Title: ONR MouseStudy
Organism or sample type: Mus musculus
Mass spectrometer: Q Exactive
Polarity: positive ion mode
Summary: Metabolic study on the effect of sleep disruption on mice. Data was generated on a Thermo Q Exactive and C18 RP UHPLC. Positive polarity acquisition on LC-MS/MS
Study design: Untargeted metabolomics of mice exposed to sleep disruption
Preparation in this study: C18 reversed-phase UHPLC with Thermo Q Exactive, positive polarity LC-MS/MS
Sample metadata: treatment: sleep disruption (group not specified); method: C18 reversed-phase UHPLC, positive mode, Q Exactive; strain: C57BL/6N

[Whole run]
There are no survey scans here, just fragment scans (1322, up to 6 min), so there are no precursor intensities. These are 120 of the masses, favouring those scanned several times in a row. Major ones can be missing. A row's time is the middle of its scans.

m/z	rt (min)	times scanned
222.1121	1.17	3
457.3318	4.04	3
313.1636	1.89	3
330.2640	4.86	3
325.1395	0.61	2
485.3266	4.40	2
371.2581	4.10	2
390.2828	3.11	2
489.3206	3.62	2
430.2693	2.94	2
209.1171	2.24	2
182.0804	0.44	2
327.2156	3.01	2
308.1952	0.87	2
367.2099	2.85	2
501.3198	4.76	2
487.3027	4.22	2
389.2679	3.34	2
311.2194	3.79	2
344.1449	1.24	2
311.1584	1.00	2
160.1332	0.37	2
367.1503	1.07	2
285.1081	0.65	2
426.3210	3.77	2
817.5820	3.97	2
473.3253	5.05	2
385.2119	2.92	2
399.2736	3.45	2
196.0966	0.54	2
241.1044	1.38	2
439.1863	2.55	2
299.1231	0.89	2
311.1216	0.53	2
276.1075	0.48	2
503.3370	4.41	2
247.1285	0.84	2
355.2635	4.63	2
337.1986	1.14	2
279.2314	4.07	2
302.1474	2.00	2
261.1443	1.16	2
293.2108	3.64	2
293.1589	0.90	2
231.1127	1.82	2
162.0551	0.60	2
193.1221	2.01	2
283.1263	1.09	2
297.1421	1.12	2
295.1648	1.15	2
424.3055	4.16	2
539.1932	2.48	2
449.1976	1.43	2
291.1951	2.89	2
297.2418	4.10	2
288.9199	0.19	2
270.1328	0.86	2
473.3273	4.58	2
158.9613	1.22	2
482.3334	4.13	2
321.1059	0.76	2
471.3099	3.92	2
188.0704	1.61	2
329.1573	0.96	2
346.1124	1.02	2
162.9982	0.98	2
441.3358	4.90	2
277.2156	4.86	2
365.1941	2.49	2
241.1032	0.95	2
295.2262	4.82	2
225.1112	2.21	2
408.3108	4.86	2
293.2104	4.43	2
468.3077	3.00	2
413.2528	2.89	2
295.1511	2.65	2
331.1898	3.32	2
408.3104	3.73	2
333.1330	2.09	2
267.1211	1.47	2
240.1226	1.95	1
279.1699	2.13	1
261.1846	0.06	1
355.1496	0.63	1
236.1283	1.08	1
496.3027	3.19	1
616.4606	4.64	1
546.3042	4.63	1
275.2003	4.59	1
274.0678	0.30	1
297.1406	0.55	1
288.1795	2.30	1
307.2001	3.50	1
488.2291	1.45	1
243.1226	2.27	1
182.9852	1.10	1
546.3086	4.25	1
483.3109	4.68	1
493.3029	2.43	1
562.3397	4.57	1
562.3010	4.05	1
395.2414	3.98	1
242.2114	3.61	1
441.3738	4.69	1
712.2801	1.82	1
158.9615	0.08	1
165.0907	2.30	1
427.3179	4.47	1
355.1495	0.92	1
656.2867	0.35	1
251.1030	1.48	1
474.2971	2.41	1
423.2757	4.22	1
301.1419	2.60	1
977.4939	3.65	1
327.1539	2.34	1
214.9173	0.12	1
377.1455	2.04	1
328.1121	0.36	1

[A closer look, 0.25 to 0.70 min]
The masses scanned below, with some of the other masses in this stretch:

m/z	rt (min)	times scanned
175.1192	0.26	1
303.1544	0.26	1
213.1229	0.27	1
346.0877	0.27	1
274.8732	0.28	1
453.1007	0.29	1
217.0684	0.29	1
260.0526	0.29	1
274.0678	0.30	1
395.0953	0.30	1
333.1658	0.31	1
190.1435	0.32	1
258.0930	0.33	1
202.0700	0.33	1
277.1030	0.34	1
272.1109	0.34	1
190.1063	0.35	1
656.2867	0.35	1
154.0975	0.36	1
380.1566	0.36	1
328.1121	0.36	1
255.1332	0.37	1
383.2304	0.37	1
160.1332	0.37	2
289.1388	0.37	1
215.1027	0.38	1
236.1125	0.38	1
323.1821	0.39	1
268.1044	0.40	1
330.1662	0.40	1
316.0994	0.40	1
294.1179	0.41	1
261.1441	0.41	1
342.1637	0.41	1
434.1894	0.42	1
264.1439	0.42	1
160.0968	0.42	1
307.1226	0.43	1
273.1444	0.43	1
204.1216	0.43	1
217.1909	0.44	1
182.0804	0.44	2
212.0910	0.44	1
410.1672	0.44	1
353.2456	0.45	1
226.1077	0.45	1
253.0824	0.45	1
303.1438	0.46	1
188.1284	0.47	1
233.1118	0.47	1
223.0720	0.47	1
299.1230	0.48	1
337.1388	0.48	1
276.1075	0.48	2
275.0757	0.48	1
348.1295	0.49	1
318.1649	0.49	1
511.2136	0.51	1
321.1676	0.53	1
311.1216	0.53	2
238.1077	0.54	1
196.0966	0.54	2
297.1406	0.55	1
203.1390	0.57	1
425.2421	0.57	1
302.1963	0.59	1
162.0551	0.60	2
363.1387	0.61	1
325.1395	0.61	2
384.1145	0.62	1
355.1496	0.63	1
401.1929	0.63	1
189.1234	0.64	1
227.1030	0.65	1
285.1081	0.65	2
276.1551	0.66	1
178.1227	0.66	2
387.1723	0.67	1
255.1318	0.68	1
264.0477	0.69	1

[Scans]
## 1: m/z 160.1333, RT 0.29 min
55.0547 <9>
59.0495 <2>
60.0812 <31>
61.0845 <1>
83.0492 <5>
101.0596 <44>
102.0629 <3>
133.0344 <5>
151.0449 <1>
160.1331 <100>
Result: Ion formula C8H18NO2+; adduct and structure open.
Assigned peaks: 55.0547 C4H7+ (C4H11NO2 lost); 60.0812 C3H10N+ (C5H8O2 lost); 83.0492 C5H7O+; 101.0596 C5H9O2+ (C3H9N lost); 160.1331 C8H18NO2+ (precursor)

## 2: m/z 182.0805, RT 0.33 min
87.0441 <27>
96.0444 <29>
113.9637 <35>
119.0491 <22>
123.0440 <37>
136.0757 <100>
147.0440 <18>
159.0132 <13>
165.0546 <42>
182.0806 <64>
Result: Level 3: C9H11NO3 | [M+H]+ | Tyrosine or isomer | NC(Cc1ccc(O)cc1)C(=O)O. Class: Organic acids and derivatives / Carboxylic acids and derivatives.
Assigned peaks: 119.0491 C8H7O+ (CH5NO2 lost); 123.0440 C7H7O2+ (C2H5NO lost); 136.0757 C8H10NO+ (CH2O2 lost); 147.0440 C9H7O2+ (H2O + NH3 lost); 165.0546 C9H9O3+ (NH3 lost); 182.0806 C9H12NO3+ (precursor)

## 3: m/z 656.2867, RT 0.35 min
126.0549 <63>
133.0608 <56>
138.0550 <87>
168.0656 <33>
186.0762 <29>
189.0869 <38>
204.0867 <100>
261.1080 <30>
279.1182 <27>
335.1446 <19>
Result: No confident formula. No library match.

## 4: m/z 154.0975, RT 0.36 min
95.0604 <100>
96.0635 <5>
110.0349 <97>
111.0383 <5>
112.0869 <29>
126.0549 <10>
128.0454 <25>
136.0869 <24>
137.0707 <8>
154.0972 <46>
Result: Tentatively N-Acetylhistamine, CC(=O)NCCc1c[nH]cn1 or a related isomer (C7H11N3O, [M+H]+).
Assigned peaks: 95.0604 C5H7N2+ (C2H5NO lost); 110.0349 C4H4N3O+ (C3H8 lost); 112.0869 C5H10N3+ (C2H2O lost); 136.0869 C7H10N3+ (H2O lost); 137.0707 C7H9N2O+ (NH3 lost); 154.0972 C7H12N3O+ (precursor)
Ranked candidates for C7H11N3O [M+H]+: N-Acetylhistamine, CC(=O)NCCc1c[nH]cn1: 43%; not listed: 57%

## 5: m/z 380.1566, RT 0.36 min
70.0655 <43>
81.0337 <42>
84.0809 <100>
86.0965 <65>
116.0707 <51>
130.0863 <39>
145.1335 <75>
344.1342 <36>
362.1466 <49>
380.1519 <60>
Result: Precursor loses H2O to 362.1466. Small ions: 116.0707 C5H10NO2+, 86.0965 C5H12N+, 84.0809 C5H10N+, 81.0337 C5H5O+, 70.0655 C4H8N+. Often a marker: 86.0965 (leucine or isoleucine immonium), 84.0809 (lysine or pipecolate immonium), 70.0655 (proline immonium); isomers are possible. Tentative formulas, best first: C14H27N3O7P+ 0.11. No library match.

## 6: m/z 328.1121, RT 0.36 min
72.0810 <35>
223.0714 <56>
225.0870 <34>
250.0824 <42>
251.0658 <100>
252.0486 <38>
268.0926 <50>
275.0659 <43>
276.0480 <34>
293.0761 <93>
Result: Likely metal adduct ion.

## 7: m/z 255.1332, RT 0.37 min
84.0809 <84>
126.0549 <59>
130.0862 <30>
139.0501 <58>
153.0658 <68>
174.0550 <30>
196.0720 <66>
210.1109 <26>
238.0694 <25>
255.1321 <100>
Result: Ion formula probably C12H19N2O4+. Class: Carboxylic acids and derivatives.
Assigned peaks: 84.0809 C5H10N+ (C7H9NO4 lost); 126.0549 C6H8NO2+ (C6H11NO2 lost); 130.0862 C6H12NO2+ (C6H7NO2 lost); 139.0501 C6H7N2O2+ (C6H12O2 lost); 153.0658 C7H9N2O2+ (C5H10O2 lost); 174.0550 C10H8NO2+; 196.0720 C10H12O4+•; 255.1321 C12H19N2O4+ (precursor)

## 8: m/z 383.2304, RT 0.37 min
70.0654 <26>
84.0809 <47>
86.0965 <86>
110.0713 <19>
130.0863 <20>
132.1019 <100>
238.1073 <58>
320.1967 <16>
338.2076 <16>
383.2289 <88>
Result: Ion formula probably C18H31N4O5+. This scan alone may not settle the call.
Assigned peaks: 70.0654 C4H8N+; 84.0809 C5H10N+; 86.0965 C5H12N+; 110.0713 C5H8N3+; 130.0863 C6H12NO2+; 132.1019 C6H14NO2+; 238.1073 C12H16NO4+ (C6H15N3O lost); 320.1967 C17H26N3O3+ (CH5NO2 lost); 338.2076 C17H28N3O4+ (CH3NO lost); 383.2289 C18H31N4O5+ (precursor)

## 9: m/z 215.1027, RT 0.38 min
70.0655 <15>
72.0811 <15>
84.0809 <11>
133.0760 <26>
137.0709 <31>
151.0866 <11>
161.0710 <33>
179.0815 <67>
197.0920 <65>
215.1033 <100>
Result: C9H15N2O4+; most likely C9H14N2O4 as [M+H]+. No structure assigned.
Assigned peaks: 70.0655 C4H8N+ (C5H7NO4 lost); 72.0811 C4H10N+ (C5H5NO4 lost); 84.0809 C5H10N+ (C4H5NO4 lost); 133.0760 C8H9N2+; 137.0709 C7H9N2O+ (C2H6O3 lost); 151.0866 C8H11N2O+ (CH2O2 + H2O lost); 161.0710 C9H9N2O+ (3 H2O lost); 179.0815 C9H11N2O2+ (2 H2O lost); 197.0920 C9H13N2O3+ (H2O lost); 215.1033 C9H15N2O4+ (precursor)

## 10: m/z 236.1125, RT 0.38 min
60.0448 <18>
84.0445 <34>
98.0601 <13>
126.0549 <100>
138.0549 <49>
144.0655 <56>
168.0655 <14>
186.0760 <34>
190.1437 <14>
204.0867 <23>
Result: Likely Methyl 2-acetamido-2-deoxy-glucopyranoside, COC1OC(CO)C(O)C(O)C1NC(C)=O or a close isomer (C9H17NO6, [M+H]+). Class: Organooxygen compounds.
Assigned peaks: 60.0448 C2H6NO+ (C7H12O5 lost); 84.0445 C4H6NO+ (C5H12O5 lost); 98.0601 C5H8NO+ (C4H10O5 lost); 126.0549 C6H8NO2+; 138.0549 C7H8NO2+; 144.0655 C6H10NO3+ (C3H8O3 lost); 168.0655 C8H10NO3+; 186.0760 C8H12NO4+; 204.0867 C8H14NO5+ (CH4O lost)
Ranked candidates for C9H17NO6 [M+H]+: Methyl 2-acetamido-2-deoxy-glucopyranoside, COC1OC(CO)C(O)C(O)C1NC(C)=O: 29%; COC1OC(CO)C(O)C(NC(C)=O)C1O: 4%; COC1OC(C(O)CO)C(O)C1NC(C)=O: 3%; not listed: 64%

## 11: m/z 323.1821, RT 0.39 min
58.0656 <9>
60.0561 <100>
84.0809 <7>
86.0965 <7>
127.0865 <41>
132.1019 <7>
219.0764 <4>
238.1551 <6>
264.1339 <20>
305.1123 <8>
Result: Ion formula probably C14H23N6O3+.
Assigned peaks: 58.0656 C3H8N+; 84.0809 C5H10N+; 86.0965 C5H12N+; 127.0865 C6H11N2O+ (C8H12N4O2 lost); 132.1019 C6H14NO2+ (C8H9N5O lost); 238.1551 C12H20N3O2+ (C2H3N3O lost); 264.1339 C13H18N3O3+ (CH5N3 lost)

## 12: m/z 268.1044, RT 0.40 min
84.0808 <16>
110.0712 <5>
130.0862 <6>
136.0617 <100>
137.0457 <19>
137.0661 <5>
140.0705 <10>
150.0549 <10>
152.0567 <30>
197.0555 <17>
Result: Likely Adenosine, Nc1ncnc2c1ncn2C1OC(CO)C(O)C1O (C10H13N5O4, [M+H]+). Class: Purine nucleosides.
Assigned peaks: 84.0808 C5H10N+ (C5H4N4O4 lost); 110.0712 C5H8N3+ (C5H6N2O4 lost); 130.0862 C6H12NO2+ (C4H2N4O2 lost); 136.0617 C5H6N5+ protonated adenine; 137.0457 C5H5N4O+ (C5H9NO3 lost); 140.0705 C7H10NO2+ (C3H4N4O2 lost); 150.0549 C8H8NO2+ (C2H6N4O2 lost); 152.0567 C5H6N5O+ (C5H8O3 lost); 197.0555 C8H9N2O4+ (C2H5N3 lost)
Ranked candidates for C10H13N5O4 [M+H]+: Adenosine, Nc1ncnc2c1ncn2C1OC(CO)C(O)C1O: 72%; not listed: 28%

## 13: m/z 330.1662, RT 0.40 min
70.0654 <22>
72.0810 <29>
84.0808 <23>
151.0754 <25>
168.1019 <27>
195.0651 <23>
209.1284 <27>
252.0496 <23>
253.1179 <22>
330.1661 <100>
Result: Tentative formulas, best first: C14H24N3O6+ 0.77. The first would be C14H23N3O6 as [M+H]+. Assuming C14H24N3O6+: assigned ions: 253.1179 C12H17N2O4+, 209.1284 C11H17N2O2+, 195.0651 C10H11O4+, 168.1019 C9H14NO2+, 151.0754 C9H11O2+, 84.0808 C5H10N+, 72.0810 C4H10N+, 70.0654 C4H8N+. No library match.

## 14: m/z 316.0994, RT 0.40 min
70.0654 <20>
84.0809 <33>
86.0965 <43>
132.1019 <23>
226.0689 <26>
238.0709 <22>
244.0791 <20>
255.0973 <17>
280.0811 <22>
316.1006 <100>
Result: C11H19NNaO8+; most likely C11H19NO8 as [M+Na]+. No structure assigned.
Assigned peaks: 70.0654 C4H8N+; 84.0809 C5H10N+; 86.0965 C5H12N+; 132.1019 C6H14NO2+ (C5H5NaO6 lost); 226.0689 C8H13NNaO5+ (C3H6O3 lost); 238.0709 C11H12NO5+; 244.0791 C8H15NNaO6+ (C3H4O2 lost); 316.1006 C11H19NNaO8+ (precursor)
Ranked candidates for C11H19NO8 [M+Na]+: N-Acetylmuramic Acid, CC(=O)NC1C(O)OC(CO)C(O)C1OC(C)C(=O)O: 18%; CC(=O)N(C(=O)C(C)O)C1C(O)OC(CO)C(O)C1O (in silico): 3%; not listed: 79%

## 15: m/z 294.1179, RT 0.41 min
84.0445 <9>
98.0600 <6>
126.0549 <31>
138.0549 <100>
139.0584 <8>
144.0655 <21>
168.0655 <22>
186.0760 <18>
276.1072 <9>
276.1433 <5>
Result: Elutes with scan 14, and together they fit one molecule, C11H19NO8, as [M+Na]+ there and [M+H]+ here. Putatively N-Acetylmuramic Acid (C11H19NO8, [M+H]+): CC(=O)NC1C(O)OC(CO)C(O)C1OC(C)C(=O)O.
Assigned peaks: 84.0445 C4H6NO+; 98.0600 C5H8NO+ (C6H12O7 lost); 126.0549 C6H8NO2+ (C5H12O6 lost); 138.0549 C7H8NO2+; 144.0655 C6H10NO3+ (C5H10O5 lost); 168.0655 C8H10NO3+; 186.0760 C8H12NO4+ (C3H8O4 lost); 276.1072 C11H18NO7+ (H2O lost)

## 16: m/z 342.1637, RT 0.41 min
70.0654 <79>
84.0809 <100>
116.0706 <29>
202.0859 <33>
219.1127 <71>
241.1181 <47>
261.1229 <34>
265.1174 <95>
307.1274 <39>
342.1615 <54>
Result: Likely metal adduct ion.

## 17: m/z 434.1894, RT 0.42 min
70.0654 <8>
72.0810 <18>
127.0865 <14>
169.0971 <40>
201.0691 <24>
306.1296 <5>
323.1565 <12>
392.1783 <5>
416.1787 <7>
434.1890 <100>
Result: C17H32N5O4S2+; most likely C17H31N5O4S2 as [M+H]+. No structure assigned. Class: Carboxylic acids and derivatives.
Assigned peaks: 70.0654 C4H8N+; 72.0810 C4H10N+; 127.0865 C6H11N2O+; 169.0971 C8H13N2O2+; 306.1296 C12H24N3O2S2+ (C5H8N2O2 lost); 323.1565 C12H27N4O2S2+ (C5H5NO2 lost); 392.1783 C15H30N5O3S2+ (C2H2O lost); 416.1787 C17H30N5O3S2+ (H2O lost); 434.1890 C17H32N5O4S2+ (precursor)

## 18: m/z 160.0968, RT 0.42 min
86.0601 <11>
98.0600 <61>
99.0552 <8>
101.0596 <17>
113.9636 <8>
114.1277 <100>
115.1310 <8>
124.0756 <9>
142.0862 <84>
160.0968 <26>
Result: C7H14NO3+; most likely C7H13NO3 as [M+H]+. No structure assigned.
Assigned peaks: 86.0601 C4H8NO+ (C3H6O2 lost); 98.0600 C5H8NO+ (C2H6O2 lost); 101.0596 C5H9O2+ (C2H5NO lost); 124.0756 C7H10NO+ (2 H2O lost); 142.0862 C7H12NO2+ (H2O lost); 160.0968 C7H14NO3+ (precursor)
Ranked candidates for C7H13NO3 [M+H]+: 1-(2,3-dihydroxypropyl)pyrrolidin-2-one, O=C1CCCN1CC(O)CO (in silico): 12%; not listed: 88%

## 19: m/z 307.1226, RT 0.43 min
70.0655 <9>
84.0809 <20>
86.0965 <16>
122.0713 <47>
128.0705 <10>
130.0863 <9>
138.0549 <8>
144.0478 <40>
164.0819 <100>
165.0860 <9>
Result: C14H19N4O2S+; most likely C14H19N4O2S as [M]+. No structure assigned.
Assigned peaks: 70.0655 C4H8N+; 84.0809 C5H10N+; 86.0965 C5H12N+; 122.0713 C6H8N3+ (C8H11NO2S lost); 128.0705 C6H10NO2+ (C8H9N3S lost); 130.0863 C6H12NO2+ (C8H7N3S lost); 138.0549 C7H8NO2+ (C7H11N3S lost); 144.0478 C6H10NOS+ (C8H9N3O lost); 164.0819 C8H10N3O+ (C6H9NOS lost)
Ranked candidates for C14H19N4O2S [M]+: CC(=O)Nc1nc(C)ncc1C[n+]1csc(CCO)c1C (in silico): 16%; CC(=O)OCCc1sc[n+](Cc2cnc(C)nc2N)c1C: 8%; CC(=O)Nc1ccc(C[n+]2csc(CCO)c2C)c(N)n1: 5%; not listed: 71%

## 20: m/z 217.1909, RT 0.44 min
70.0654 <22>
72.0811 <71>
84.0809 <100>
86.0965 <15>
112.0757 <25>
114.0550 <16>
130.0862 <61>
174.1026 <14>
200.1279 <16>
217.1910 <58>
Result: Tentatively CCCC(C)NC(CCCCN)C(=O)O (C11H24N2O2, [M+H]+). Class: Carboxylic acids and derivatives.
Assigned peaks: 70.0654 C4H8N+ (C7H17NO2 lost); 72.0811 C4H10N+ (C7H15NO2 lost); 84.0809 C5H10N+ (C6H15NO2 lost); 86.0965 C5H12N+ (C6H13NO2 lost); 112.0757 C6H10NO+; 114.0550 C5H8NO2+; 130.0862 C6H12NO2+ (C5H13N lost); 217.1910 C11H25N2O2+ (precursor)
Ranked candidates for C11H24N2O2 [M+H]+: CCCC(C)NC(CCCCN)C(=O)O: 53%; 2-amino-6-(pentan-2-ylamino)hexanoic acid, CCCC(C)NCCCCC(N)C(=O)O: 5%; not listed: 42%

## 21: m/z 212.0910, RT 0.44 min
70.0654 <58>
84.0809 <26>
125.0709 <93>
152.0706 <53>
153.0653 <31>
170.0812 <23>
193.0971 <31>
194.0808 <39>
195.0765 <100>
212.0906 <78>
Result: Ion formula probably C10H14NO4+.

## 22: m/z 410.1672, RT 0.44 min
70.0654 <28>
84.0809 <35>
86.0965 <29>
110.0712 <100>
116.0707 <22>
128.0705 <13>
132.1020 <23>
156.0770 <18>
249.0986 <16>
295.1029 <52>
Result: C17H24N5O7+; most likely C17H23N5O7 as [M+H]+. No structure assigned. Class: Polypeptides.
Assigned peaks: 70.0654 C4H8N+; 84.0809 C5H10N+; 86.0965 C5H12N+; 110.0712 C5H8N3+; 116.0707 C5H10NO2+; 128.0705 C6H10NO2+; 132.1020 C6H14NO2+; 156.0770 C6H10N3O2+; 249.0986 C11H13N4O3+ (C6H11NO4 lost); 295.1029 C12H15N4O5+ (C5H9NO2 lost)
Ranked candidates for C17H23N5O7 [M+H]+: CC(=O)NC(CC(=O)O)C(=O)NC(Cc1cnc[nH]1)C(=O)N1CCCC1C(=O)O (in silico): 20%; not listed: 80%

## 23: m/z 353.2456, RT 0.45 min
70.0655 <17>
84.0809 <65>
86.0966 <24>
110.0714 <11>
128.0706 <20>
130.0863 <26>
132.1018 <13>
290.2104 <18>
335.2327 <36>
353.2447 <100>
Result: C19H33N2O4+; most likely C19H32N2O4 as [M+H]+. No structure assigned.
Assigned peaks: 70.0655 C4H8N+; 84.0809 C5H10N+; 86.0966 C5H12N+; 128.0706 C6H10NO2+; 130.0863 C6H12NO2+; 132.1018 C6H14NO2+; 290.2104 C18H28NO2+ (CH5NO2 lost); 335.2327 C19H31N2O3+ (H2O lost); 353.2447 C19H33N2O4+ (precursor)

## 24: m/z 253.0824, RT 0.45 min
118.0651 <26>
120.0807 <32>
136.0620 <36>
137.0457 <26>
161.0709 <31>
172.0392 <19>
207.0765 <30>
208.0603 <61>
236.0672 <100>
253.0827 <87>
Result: Likely calcium adduct ion: CaC7H19NO6+.

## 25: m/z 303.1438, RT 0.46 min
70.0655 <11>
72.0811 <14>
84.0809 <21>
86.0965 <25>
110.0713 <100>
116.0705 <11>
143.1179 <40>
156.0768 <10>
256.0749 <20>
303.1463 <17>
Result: Tentatively Histidinyl-Phenylalanine, NC(Cc1cnc[nH]1)C(=O)NC(Cc1ccccc1)C(=O)O or a related isomer (C15H18N4O3, [M+H]+). Class: Carboxylic acids and derivatives.
Assigned peaks: 70.0655 C4H8N+; 72.0811 C4H10N+; 84.0809 C5H10N+; 86.0965 C5H12N+; 110.0713 C5H8N3+ (C10H11NO3 lost); 116.0705 C5H10NO2+ (C10H9N3O lost); 143.1179 C7H15N2O+ (C8H4N2O2 lost); 156.0768 C6H10N3O2+ (C9H9NO lost); 303.1463 C15H19N4O3+ (precursor)
Ranked candidates for C15H18N4O3 [M+H]+: Histidinyl-Phenylalanine, NC(Cc1cnc[nH]1)C(=O)NC(Cc1ccccc1)C(=O)O: 14%; Phe-his, NC(Cc1ccccc1)C(=O)NC(Cc1cnc[nH]1)C(=O)O: 6%; not listed: 80%

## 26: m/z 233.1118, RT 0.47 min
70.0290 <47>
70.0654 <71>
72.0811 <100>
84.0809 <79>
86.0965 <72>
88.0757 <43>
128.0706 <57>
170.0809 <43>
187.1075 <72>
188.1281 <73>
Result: C9H17N2O5+; most likely C9H16N2O5 as [M+H]+. No structure assigned. This scan alone may not settle the call.
Assigned peaks: 70.0290 C3H4NO+ (C6H13NO4 lost); 70.0654 C4H8N+ (C5H9NO5 lost); 72.0811 C4H10N+ (C5H7NO5 lost); 84.0809 C5H10N+ (C4H7NO5 lost); 86.0965 C5H12N+ (C4H5NO5 lost); 88.0757 C4H10NO+ (C5H7NO4 lost); 128.0706 C6H10NO2+ (C3H7NO3 lost); 170.0809 C8H12NO3+ (CH5NO2 lost); 187.1075 C8H15N2O3+ (CH2O2 lost)

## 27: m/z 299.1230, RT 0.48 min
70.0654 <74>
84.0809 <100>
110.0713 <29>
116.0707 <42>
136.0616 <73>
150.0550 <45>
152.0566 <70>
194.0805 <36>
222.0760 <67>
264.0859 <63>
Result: Ion formula C13H19N2O6+; adduct and structure open. This scan alone may not settle the call.
Assigned peaks: 70.0654 C4H8N+; 84.0809 C5H10N+; 116.0707 C5H10NO2+ (C8H9NO4 lost); 150.0550 C8H8NO2+ (C5H11NO4 lost); 194.0805 C10H12NO3+ (C3H7NO3 lost); 222.0760 C11H12NO4+ (C2H7NO2 lost); 264.0859 C13H14NO5+ (H2O + NH3 lost)

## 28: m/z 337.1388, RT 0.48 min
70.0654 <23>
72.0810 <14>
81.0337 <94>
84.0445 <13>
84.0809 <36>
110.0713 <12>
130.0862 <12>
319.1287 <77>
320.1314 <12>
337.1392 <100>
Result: Ion formula probably C16H21N2O6+.
Assigned peaks: 70.0654 C4H8N+; 72.0810 C4H10N+; 81.0337 C5H5O+; 84.0445 C4H6NO+; 84.0809 C5H10N+; 130.0862 C6H12NO2+; 319.1287 C16H19N2O5+ (H2O lost); 337.1392 C16H21N2O6+ (precursor)

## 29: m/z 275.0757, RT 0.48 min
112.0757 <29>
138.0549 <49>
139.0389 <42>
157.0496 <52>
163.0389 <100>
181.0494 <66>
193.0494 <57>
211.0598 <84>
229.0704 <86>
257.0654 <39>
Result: C10H12N4NaO4+; most likely C10H12N4O4 as [M+Na]+. No structure assigned. This scan alone may not settle the call.
Assigned peaks: 112.0757 C6H10NO+ (C4H2N3NaO3 lost); 138.0549 C7H8NO2+ (C3H4N3NaO2 lost); 139.0389 C7H7O3+ (C3H5N4NaO lost); 157.0496 C7H9O4+ (C3H3N4Na lost); 211.0598 C9H8N4NaO+ (CH2O2 + H2O lost); 229.0704 C9H10N4NaO2+ (CH2O2 lost); 257.0654 C10H10N4NaO3+ (H2O lost)
Ranked candidates for C10H12N4O4 [M+Na]+: Deoxyinosine, O=c1[nH]cnc2c1ncn2C1CC(O)C(CO)O1: 23%; not listed: 77%

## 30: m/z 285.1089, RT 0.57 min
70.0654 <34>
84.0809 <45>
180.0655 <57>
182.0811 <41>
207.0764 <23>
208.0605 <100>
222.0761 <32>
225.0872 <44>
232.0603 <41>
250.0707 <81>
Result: Ion formula C12H17N2O6+; adduct and structure open.
Assigned peaks: 70.0654 C4H8N+; 84.0809 C5H10N+; 180.0655 C9H10NO3+ (C3H7NO3 lost); 182.0811 C9H12NO3+ (C3H5NO3 lost); 207.0764 C10H11N2O3+ (C2H6O3 lost); 208.0605 C10H10NO4+ (C2H7NO2 lost); 222.0761 C11H12NO4+ (CH5NO2 lost); 225.0872 C10H13N2O4+ (C2H4O2 lost); 232.0603 C12H10NO4+ (2 H2O + NH3 lost); 250.0707 C12H12NO5+ (H2O + NH3 lost)

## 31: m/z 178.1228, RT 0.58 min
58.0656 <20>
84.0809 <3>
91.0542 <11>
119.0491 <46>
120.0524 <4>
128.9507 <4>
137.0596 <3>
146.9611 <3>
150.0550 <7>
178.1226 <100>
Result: Ion formula C11H16NO+; adduct and structure open.
Assigned peaks: 58.0656 C3H8N+ (C8H8O lost); 84.0809 C5H10N+ (C6H6O lost); 91.0542 C7H7+ (C4H9NO lost); 119.0491 C8H7O+ (C3H9N lost); 178.1226 C11H16NO+ (precursor)
Ranked candidates for C11H16NO [M]+: (3-formylphenyl)methyl-trimethylazanium, C[N+](C)(C)Cc1cccc(C=O)c1: 34%; (2-formylphenyl)methyl-trimethylazanium, C[N+](C)(C)Cc1ccccc1C=O: 27%; trimethyl(phenacyl)azanium, C[N+](C)(C)CC(=O)c1ccccc1: 16%; (4-formylphenyl)methyl-trimethylazanium, C[N+](C)(C)Cc1ccc(C=O)cc1: 4%; not listed: 19%

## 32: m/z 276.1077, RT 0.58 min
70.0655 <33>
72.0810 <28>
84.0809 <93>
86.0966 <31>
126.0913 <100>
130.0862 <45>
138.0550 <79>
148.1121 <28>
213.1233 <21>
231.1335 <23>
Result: Elutes with scan 15, and together they fit one molecule, C11H19NO8, as [M+H]+ there and [M+H-H2O]+ here. That would make the ion C11H18NO7+.
Assigned peaks: 70.0655 C4H8N+; 72.0810 C4H10N+; 84.0809 C5H10N+ (C6H8O7 lost); 86.0966 C5H12N+ (C6H6O7 lost); 126.0913 C7H12NO+ (C4H6O6 lost); 130.0862 C6H12NO2+ (C5H6O5 lost); 138.0550 C7H8NO2+ (C4H10O5 lost)
Ranked candidates: N-Acetylmuramic Acid, CC(=O)NC1C(O)OC(CO)C(O)C1OC(C)C(=O)O as [M+H-H2O]+: 28%; CC(O)=NC1C2OCC(O2)C(O)C1OC(C)C(=O)O as [M+H]+: 25%; C=CC(=O)N(C(C)=O)C1C(O)OC(CO)C(O)C1O as [M+H]+: 23%; not listed: 24%

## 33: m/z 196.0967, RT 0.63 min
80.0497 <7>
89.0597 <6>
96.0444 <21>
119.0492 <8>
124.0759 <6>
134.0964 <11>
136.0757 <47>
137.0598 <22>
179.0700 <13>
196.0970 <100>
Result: Ion formula probably C10H14NO3+.
Assigned peaks: 80.0497 C5H6N+ (C5H8O3 lost); 89.0597 C4H9O2+ (C6H5NO lost); 96.0444 C5H6NO+ (C5H8O2 lost); 119.0492 C8H7O+ (C2H7NO2 lost); 124.0759 C7H10NO+ (C3H4O2 lost); 134.0964 C9H12N+ (CH2O3 lost); 136.0757 C8H10NO+ (C2H4O2 lost); 137.0598 C8H9O2+ (C2H5NO lost); 179.0700 C10H11O3+ (NH3 lost); 196.0970 C10H14NO3+ (precursor)
Ranked candidates for C10H13NO3 [M+H]+: Tyrosine methyl ester, COC(=O)C(N)Cc1ccc(O)cc1: 43%; not listed: 57%

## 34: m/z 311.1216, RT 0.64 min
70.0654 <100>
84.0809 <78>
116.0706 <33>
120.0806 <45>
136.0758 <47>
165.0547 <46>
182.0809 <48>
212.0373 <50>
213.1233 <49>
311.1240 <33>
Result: C12H20N2NaO6+; most likely C12H20N2O6 as [M+Na]+. No structure assigned. Class: Carboxylic acids and derivatives. Another ion of the same compound would help confirm this.
Assigned peaks: 70.0654 C4H8N+; 84.0809 C5H10N+; 116.0706 C5H10NO2+ (C7H10NNaO4 lost); 120.0806 C8H10N+ (C4H10NNaO6 lost); 136.0758 C8H10NO+ (C4H10NNaO5 lost); 165.0547 C9H9O3+; 182.0809 C9H12NO3+ (C3H8NNaO3 lost); 213.1233 C10H17N2O3+ (C2H3NaO3 lost); 311.1240 C12H20N2NaO6+ (precursor)

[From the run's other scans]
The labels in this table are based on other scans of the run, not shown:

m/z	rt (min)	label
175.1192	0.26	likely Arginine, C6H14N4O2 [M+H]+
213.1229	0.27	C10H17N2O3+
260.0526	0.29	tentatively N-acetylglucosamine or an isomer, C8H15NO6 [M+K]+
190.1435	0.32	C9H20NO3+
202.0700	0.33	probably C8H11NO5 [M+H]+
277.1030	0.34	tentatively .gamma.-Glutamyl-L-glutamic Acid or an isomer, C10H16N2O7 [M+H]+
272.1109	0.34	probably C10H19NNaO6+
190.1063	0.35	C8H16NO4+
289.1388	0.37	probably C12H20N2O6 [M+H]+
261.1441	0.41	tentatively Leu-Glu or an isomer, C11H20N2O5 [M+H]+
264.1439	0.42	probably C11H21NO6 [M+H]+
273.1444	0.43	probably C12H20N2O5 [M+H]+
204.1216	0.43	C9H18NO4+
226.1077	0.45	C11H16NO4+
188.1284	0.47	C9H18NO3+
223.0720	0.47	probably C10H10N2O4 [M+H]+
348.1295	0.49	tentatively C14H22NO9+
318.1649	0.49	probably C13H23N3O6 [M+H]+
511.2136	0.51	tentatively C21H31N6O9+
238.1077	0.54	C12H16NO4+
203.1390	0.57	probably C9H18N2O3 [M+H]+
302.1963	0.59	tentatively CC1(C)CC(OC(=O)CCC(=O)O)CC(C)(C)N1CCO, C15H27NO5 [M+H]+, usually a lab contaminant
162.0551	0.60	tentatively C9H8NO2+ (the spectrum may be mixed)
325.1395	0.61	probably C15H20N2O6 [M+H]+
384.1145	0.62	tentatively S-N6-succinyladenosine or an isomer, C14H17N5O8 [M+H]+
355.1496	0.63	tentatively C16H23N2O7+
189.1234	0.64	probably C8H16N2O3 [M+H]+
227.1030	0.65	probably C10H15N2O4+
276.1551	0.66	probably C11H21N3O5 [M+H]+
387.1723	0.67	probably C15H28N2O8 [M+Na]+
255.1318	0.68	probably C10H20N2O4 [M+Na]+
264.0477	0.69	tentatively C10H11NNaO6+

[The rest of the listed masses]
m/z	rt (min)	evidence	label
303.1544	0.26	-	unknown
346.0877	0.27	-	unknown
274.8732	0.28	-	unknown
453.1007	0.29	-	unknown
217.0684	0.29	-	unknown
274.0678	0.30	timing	probably [M+K]+ of the molecule that gives 236.1125 (likely Methyl 2-acetamido-2-deoxy-glucopyranoside or an isomer)
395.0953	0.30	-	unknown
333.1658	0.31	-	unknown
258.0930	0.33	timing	probably [M+Na]+ of the molecule that gives 236.1125 (likely Methyl 2-acetamido-2-deoxy-glucopyranoside or an isomer)
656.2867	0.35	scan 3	unknown
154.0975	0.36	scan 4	tentatively N-Acetylhistamine or an isomer, C7H11N3O [M+H]+
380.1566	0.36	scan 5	unknown
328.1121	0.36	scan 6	probably a metal adduct ion
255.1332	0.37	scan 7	tentatively C12H19N2O4+
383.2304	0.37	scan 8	tentatively C18H31N4O5+
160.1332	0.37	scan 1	C8H18NO2+
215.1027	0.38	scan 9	probably C9H14N2O4 [M+H]+
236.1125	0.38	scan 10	likely Methyl 2-acetamido-2-deoxy-glucopyranoside or an isomer, C9H17NO6 [M+H]+
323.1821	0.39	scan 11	tentatively C14H23N6O3+
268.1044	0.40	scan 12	likely Adenosine, C10H13N5O4 [M+H]+
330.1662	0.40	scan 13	unknown
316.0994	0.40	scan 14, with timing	probably [M+Na]+ of the molecule that gives 294.1179 (putatively N-Acetylmuramic Acid)
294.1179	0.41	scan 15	putatively N-Acetylmuramic Acid, C11H19NO8 [M+H]+
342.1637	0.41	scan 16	probably a metal adduct ion
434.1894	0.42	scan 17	probably C17H31N5O4S2 [M+H]+
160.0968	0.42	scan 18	probably C7H13NO3 [M+H]+
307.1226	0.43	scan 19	probably C14H19N4O2S [M]+
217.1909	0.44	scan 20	tentatively CCCC(C)NC(CCCCN)C(=O)O, C11H24N2O2 [M+H]+
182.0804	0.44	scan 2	tentatively Tyrosine or an isomer, C9H11NO3 [M+H]+
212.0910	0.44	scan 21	tentatively C10H14NO4+
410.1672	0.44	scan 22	probably C17H23N5O7 [M+H]+
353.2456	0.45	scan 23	probably C19H32N2O4 [M+H]+
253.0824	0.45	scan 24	probably a calcium adduct ion
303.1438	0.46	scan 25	tentatively Histidinyl-Phenylalanine or an isomer, C15H18N4O3 [M+H]+
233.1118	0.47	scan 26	probably C9H16N2O5 [M+H]+
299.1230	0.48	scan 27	probably C13H19N2O6+
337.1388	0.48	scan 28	tentatively C16H21N2O6+
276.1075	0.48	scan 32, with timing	probably [M+H-H2O]+ of the molecule that gives 294.1179 (putatively N-Acetylmuramic Acid)
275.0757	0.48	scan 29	probably C10H12N4O4 [M+Na]+
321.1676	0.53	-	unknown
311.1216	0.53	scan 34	probably C12H20N2O6 [M+Na]+
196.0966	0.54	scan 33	tentatively C10H14NO3+
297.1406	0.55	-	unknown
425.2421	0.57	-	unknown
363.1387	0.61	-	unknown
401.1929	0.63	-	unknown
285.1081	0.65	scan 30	C12H17N2O6+
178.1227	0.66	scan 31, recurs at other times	C11H16NO+ (perhaps background, or a peak's tail)

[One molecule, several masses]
- At 0.38 min, 3 masses probably come from one molecule, likely Methyl 2-acetamido-2-deoxy-glucopyranoside or an isomer (C9H17NO6): 236.1125 [M+H]+, 258.0930 [M+Na]+ and 274.0678 [M+K]+.
- At 0.41 min, 3 masses probably come from one molecule, putatively N-Acetylmuramic Acid (C11H19NO8): 294.1179 [M+H]+, 316.0994 [M+Na]+ and 276.1075 [M+H-H2O]+.